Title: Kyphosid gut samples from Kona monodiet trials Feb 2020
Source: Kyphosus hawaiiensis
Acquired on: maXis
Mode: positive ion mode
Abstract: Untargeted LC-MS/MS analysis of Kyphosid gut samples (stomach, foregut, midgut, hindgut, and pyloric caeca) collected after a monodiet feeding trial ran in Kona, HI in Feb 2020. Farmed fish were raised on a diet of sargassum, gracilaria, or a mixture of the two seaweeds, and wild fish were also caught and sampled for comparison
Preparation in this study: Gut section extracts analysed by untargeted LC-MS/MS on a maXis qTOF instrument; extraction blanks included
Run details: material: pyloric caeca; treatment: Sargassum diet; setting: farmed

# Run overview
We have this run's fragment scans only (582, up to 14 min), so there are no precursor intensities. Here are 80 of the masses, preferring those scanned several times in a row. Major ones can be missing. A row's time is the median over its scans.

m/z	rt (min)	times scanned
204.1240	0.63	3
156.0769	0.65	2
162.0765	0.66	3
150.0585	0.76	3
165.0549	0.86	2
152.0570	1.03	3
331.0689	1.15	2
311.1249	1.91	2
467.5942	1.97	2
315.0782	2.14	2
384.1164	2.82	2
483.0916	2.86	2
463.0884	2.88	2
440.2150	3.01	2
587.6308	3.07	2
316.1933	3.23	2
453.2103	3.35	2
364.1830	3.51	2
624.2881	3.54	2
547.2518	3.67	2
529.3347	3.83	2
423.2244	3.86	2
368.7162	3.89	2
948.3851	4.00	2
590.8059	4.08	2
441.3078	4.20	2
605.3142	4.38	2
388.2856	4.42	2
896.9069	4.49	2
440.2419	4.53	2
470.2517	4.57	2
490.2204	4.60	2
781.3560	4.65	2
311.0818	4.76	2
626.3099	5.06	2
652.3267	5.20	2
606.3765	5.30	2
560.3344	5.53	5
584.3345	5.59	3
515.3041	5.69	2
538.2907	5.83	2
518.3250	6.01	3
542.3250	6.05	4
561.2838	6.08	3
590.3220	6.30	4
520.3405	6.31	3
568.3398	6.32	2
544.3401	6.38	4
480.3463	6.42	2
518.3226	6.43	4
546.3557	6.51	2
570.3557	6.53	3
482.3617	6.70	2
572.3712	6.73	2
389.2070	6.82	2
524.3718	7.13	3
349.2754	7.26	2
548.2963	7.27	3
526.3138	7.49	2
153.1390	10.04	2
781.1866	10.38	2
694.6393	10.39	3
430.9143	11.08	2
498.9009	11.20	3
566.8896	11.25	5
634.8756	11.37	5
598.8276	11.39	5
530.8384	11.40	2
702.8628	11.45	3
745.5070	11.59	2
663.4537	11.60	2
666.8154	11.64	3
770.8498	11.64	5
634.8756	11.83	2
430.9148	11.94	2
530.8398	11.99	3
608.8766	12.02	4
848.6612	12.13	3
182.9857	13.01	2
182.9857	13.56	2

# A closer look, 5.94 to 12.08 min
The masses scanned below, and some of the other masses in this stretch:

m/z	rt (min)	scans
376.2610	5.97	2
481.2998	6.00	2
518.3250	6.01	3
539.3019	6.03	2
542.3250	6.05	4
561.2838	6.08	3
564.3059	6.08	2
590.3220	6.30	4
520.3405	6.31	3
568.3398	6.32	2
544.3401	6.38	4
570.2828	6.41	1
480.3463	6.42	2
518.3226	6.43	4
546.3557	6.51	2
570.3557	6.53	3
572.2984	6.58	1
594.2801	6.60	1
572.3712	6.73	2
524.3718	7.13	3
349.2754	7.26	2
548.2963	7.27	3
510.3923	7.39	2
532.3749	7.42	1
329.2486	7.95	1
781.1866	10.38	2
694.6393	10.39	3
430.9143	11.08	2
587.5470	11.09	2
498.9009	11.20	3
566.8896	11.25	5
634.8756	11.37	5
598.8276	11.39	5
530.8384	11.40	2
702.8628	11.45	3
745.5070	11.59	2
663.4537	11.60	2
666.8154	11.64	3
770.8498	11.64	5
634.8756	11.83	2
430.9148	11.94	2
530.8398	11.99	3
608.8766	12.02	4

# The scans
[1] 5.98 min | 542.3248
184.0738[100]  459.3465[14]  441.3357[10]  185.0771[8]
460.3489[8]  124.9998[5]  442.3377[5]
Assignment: Likely formula C28H48NO7P ([M+H]+, ion C28H49NO7P+). Confidence 0.98.
Assigned peaks:
  124.9998 C2H6O4P+
  184.0738 C5H15NO4P+

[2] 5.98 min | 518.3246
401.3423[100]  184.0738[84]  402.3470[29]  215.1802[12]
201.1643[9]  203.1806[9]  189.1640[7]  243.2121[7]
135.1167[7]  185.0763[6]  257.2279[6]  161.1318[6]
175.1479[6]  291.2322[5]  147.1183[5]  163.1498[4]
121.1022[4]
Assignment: Lipid: LPC 18:3 (C26H48NO7P, [M+H]+).
Assigned peaks:
  135.1167 C10H15+
  161.1318 C12H17+
  175.1479 C13H19+
  184.0738 C5H15NO4P+
  189.1640 C14H21+
  201.1643 C15H21+
  215.1802 C16H23+
  291.2322 C19H31O2+

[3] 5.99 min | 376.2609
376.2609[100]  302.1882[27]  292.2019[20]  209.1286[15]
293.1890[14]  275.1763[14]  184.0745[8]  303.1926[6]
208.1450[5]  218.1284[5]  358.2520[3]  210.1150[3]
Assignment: Tentatively CC(C)(C)C(=O)Nc1cc(NC(=O)C(C)(C)C)cc(NC(=O)C(C)(C)C)c1 (C21H33N3O3, [M+H]+). Confidence 0.69.
Assigned peaks:
  208.1450 C11H18N3O+
  209.1286 C11H17N2O2+
  218.1284 C12H16N3O+
  275.1763 C16H23N2O2+
  292.2019 C16H26N3O2+ (loss of C5H8O)
  302.1882 C19H26O3+•
  376.2609 C21H34N3O3+ precursor
Candidates for C21H33N3O3 [M+H]+, with the chance of each:
  CC(C)(C)C(=O)Nc1cc(NC(=O)C(C)(C)C)cc(NC(=O)C(C)(C)C)c1 0.69
  none of these 0.31

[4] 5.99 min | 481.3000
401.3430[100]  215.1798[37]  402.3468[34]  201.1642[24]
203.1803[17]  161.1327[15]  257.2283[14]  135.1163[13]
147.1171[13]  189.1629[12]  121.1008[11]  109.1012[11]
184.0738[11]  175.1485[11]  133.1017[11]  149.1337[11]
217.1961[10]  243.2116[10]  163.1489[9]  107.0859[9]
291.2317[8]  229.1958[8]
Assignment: Likely formula C27H48O7S ([M+H-2H2O]+, ion C27H45O5S+). Confidence 0.82.
Assigned peaks:
  107.0859 C8H11+
  109.1012 C8H13+
  121.1008 C9H13+
  133.1017 C10H13+
  135.1163 C10H15+
  147.1171 C11H15+
  161.1327 C12H17+
  163.1489 C12H19+
  175.1485 C13H19+
  189.1629 C14H21+
  201.1642 C15H21+
  203.1803 C15H23+
  215.1798 C16H23+
  217.1961 C16H25+
  229.1958 C17H25+
  243.2116 C18H27+
  257.2283 C16H33S+
  291.2317 C19H31O2+
  401.3430 C27H45O2+ (loss of SO3)

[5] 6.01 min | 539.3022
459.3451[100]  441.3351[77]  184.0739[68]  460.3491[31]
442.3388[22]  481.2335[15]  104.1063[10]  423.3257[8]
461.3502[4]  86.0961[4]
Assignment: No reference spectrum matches. No formula scored well. Neutral losses: SO3 to 459.3451. By mass alone: 104.1063 C5H14NO+.

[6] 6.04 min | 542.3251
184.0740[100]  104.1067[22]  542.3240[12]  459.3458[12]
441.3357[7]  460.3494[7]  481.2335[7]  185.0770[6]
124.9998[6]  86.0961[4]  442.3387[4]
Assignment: Likely formula C28H48NO7P ([M+H]+, ion C28H49NO7P+). Confidence 0.98. Likely class: Glycerophospholipids.
Assigned peaks:
  86.0961 C5H12N+
  104.1067 C5H14NO+
  124.9998 C2H6O4P+
  184.0740 C5H15NO4P+
  542.3240 C28H49NO7P+ precursor

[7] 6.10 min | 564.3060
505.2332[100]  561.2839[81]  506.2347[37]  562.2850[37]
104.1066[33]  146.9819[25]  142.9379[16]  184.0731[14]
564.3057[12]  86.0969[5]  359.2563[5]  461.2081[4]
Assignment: Comes out with scan 1, and the two masses fit one molecule, C28H48NO7P, as [M+H]+ there and [M+Na]+ here. Likely the lipid LPC 20:5 (C28H48NO7P, [M+Na]+). Confidence 0.87.
Assigned peaks:
  86.0969 C5H12N+
  104.1066 C5H14NO+
  146.9819 C2H5NaO4P+
  505.2332 C25H39NaO7P+ (loss of C3H9N)
  564.3057 C28H48NNaO7P+ precursor

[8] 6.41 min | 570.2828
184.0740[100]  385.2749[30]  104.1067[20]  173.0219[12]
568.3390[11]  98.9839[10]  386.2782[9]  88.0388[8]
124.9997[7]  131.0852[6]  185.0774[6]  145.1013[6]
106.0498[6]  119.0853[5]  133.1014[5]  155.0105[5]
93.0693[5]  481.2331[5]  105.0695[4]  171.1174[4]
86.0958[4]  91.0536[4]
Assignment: Likely the lipid LPS 22:6 (C28H44NO9P, [M+H]+). Confidence 0.81.
Assigned peaks:
  86.0958 C5H12N+
  88.0388 C3H6NO2+
  91.0536 C7H7+
  93.0693 C7H9+
  98.9839 H4O4P+
  104.1067 C5H14NO+
  105.0695 C8H9+
  106.0498 C3H8NO3+
  119.0853 C9H11+
  124.9997 C2H6O4P+
  131.0852 C10H11+
  133.1014 C10H13+
  145.1013 C11H13+
  155.0105 C3H8O5P+
  171.1174 C13H15+
  184.0740 C5H15NO4P+
  385.2749 C25H37O3+
  481.2331 C25H38O7P+ (loss of C3H7NO2)

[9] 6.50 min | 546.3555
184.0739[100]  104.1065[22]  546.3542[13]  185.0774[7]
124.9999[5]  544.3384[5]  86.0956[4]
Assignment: Lipid: LPC 20:3 (C28H52NO7P, [M+H]+).
Assigned peaks:
  86.0956 C5H12N+
  104.1065 C5H14NO+
  124.9999 C2H6O4P+
  184.0739 C5H15NO4P+
  546.3542 C28H53NO7P+ precursor

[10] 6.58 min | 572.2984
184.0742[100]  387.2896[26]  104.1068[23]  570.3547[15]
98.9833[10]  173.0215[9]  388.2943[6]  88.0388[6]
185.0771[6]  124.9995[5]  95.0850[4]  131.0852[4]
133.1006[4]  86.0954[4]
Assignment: A weak lead: LPS 22:5, C28H46NO9P, [M+H]+. Confidence 0.55.
Assigned peaks:
  86.0954 C5H12N+
  88.0388 C3H6NO2+
  95.0850 C7H11+
  98.9833 H4O4P+
  104.1068 C5H14NO+
  124.9995 C2H6O4P+
  131.0852 C10H11+
  133.1006 C10H13+
  173.0215 C3H10O6P+
  387.2896 C25H39O3+

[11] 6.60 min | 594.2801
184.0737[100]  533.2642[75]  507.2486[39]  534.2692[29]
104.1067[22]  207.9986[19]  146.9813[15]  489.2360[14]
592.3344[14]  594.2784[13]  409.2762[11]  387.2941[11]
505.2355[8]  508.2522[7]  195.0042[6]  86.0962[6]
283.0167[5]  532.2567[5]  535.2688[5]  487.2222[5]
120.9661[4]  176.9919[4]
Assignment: Appears at about the same time as scan 10, and together they fit one molecule, C28H46NO9P, as [M+H]+ there and [M+Na]+ here. That would make the ion C28H46NNaO9P+.
Assigned peaks:
  86.0962 C5H12N+
  104.1067 C5H14NO+
  146.9813 C2H5NaO4P+
  176.9919 C3H7NaO5P+
  207.9986 C3H8NNaO6P+
  505.2355 C27H38O7P+
  533.2642 C27H43NaO7P+ (loss of CH3NO2)
  594.2784 C28H46NNaO9P+ precursor

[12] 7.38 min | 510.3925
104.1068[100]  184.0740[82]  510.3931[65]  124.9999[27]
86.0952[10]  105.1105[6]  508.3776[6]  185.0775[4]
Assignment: Lipid LPC O-18:0 (C26H56NO6P, [M+H]+), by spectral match.
Assigned peaks:
  86.0952 C5H12N+
  104.1068 C5H14NO+
  124.9999 C2H6O4P+
  184.0740 C5H15NO4P+
  510.3931 C26H57NO6P+ precursor

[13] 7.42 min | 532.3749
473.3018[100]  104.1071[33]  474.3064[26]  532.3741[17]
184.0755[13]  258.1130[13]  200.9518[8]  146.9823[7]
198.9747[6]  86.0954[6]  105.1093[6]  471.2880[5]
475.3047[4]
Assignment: Appears at about the same time as scan 12, and together they fit one molecule, C26H56NO6P, as [M+H]+ there and [M+Na]+ here. LPC O-18:0, C26H56NO6P, [M+Na]+ (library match). The spectrum gives chain length, not branching or attachment site.
Assigned peaks:
  86.0954 C5H12N+
  104.1071 C5H14NO+
  146.9823 C2H5NaO4P+
  473.3018 C23H47NaO6P+ (loss of C3H9N)
  532.3741 C26H56NNaO6P+ precursor

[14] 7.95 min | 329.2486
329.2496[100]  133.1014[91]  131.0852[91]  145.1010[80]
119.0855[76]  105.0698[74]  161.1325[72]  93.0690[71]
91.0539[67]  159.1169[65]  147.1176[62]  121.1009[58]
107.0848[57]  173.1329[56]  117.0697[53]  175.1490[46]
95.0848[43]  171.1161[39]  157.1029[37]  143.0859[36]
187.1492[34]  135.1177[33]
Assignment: C22H32O2, seen as [M+H]+: FA 22:6.
Assigned peaks:
  91.0539 C7H7+
  93.0690 C7H9+
  95.0848 C7H11+
  105.0698 C8H9+
  107.0848 C8H11+
  117.0697 C9H9+
  119.0855 C9H11+
  121.1009 C9H13+
  131.0852 C10H11+
  133.1014 C10H13+
  143.0859 C11H11+
  145.1010 C11H13+
  147.1176 C11H15+
  159.1169 C12H15+
  161.1325 C12H17+
  171.1161 C13H15+
  173.1329 C13H17+
  329.2496 C22H33O2+ precursor

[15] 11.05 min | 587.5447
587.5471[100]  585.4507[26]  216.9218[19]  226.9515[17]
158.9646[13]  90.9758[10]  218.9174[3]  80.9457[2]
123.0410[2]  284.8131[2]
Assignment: Likely inorganic or metal-containing ion. Confidence 0.80.

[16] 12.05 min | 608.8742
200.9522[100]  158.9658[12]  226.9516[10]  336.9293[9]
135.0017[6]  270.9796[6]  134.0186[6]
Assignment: Likely inorganic or metal-containing ion. Confidence 0.80.

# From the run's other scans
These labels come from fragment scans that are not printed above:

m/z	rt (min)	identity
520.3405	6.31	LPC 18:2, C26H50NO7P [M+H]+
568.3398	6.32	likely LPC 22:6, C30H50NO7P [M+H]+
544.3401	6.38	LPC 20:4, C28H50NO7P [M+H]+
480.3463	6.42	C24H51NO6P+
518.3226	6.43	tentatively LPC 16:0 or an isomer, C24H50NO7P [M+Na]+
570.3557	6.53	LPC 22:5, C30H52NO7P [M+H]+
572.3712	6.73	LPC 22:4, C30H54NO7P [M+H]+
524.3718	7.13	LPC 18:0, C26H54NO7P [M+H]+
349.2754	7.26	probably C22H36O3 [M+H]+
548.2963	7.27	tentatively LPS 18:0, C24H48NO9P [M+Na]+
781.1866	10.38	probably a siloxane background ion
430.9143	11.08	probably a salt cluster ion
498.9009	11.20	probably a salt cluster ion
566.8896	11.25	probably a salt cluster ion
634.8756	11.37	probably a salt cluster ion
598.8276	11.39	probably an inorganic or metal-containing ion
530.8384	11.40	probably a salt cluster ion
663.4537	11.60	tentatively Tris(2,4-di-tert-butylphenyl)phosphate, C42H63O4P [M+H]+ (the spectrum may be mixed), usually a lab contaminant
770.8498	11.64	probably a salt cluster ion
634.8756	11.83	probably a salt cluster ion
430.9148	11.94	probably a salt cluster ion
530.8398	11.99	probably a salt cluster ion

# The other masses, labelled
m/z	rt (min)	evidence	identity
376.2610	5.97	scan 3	tentatively CC(C)(C)C(=O)Nc1cc(NC(=O)C(C)(C)C)cc(NC(=O)C(C)(C)C)c1, C21H33N3O3 [M+H]+, usually a lab contaminant
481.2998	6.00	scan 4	probably C27H48O7S [M+H-2H2O]+
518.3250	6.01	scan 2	LPC 18:3, C26H48NO7P [M+H]+
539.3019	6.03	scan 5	unassigned
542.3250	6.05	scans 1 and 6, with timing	probably [M+H]+ of the molecule that gives 564.3059 (likely LPC 20:5)
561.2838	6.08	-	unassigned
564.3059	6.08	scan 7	likely LPC 20:5, C28H48NO7P [M+Na]+
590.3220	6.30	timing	probably [M+Na]+ of the molecule that gives 568.3398 (likely LPC 22:6)
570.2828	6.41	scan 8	likely LPS 22:6, C28H44NO9P [M+H]+
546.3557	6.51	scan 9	LPC 20:3, C28H52NO7P [M+H]+
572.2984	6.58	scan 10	tentatively LPS 22:5, C28H46NO9P [M+H]+
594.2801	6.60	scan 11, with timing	probably [M+Na]+ of the molecule that gives 572.2984 (tentatively LPS 22:5)
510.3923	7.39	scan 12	putatively LPC O-18:0, C26H56NO6P [M+H]+
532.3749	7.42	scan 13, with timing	probably [M+Na]+ of the molecule that gives 510.3923 (putatively LPC O-18:0)
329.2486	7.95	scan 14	putatively FA 22:6, C22H32O2 [M+H]+
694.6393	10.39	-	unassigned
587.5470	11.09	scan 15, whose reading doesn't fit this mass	unassigned
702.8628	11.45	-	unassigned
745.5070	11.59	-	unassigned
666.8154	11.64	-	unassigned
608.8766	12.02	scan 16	probably an inorganic or metal-containing ion

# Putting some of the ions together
- At 6.08 min, 2 masses probably come from one molecule, likely LPC 20:5 (C28H48NO7P): 564.3059 [M+Na]+ and 542.3250 [M+H]+.
- At 6.32 min, 2 masses probably come from one molecule, likely LPC 22:6 (C30H50NO7P): 568.3398 [M+H]+ and 590.3220 [M+Na]+.
- At 6.58 min, 2 masses probably come from one molecule, tentatively LPS 22:5 (C28H46NO9P): 572.2984 [M+H]+ and 594.2801 [M+Na]+.
- At 7.39 min, 2 masses probably come from one molecule, putatively LPC O-18:0 (C26H56NO6P): 510.3923 [M+H]+ and 532.3749 [M+Na]+.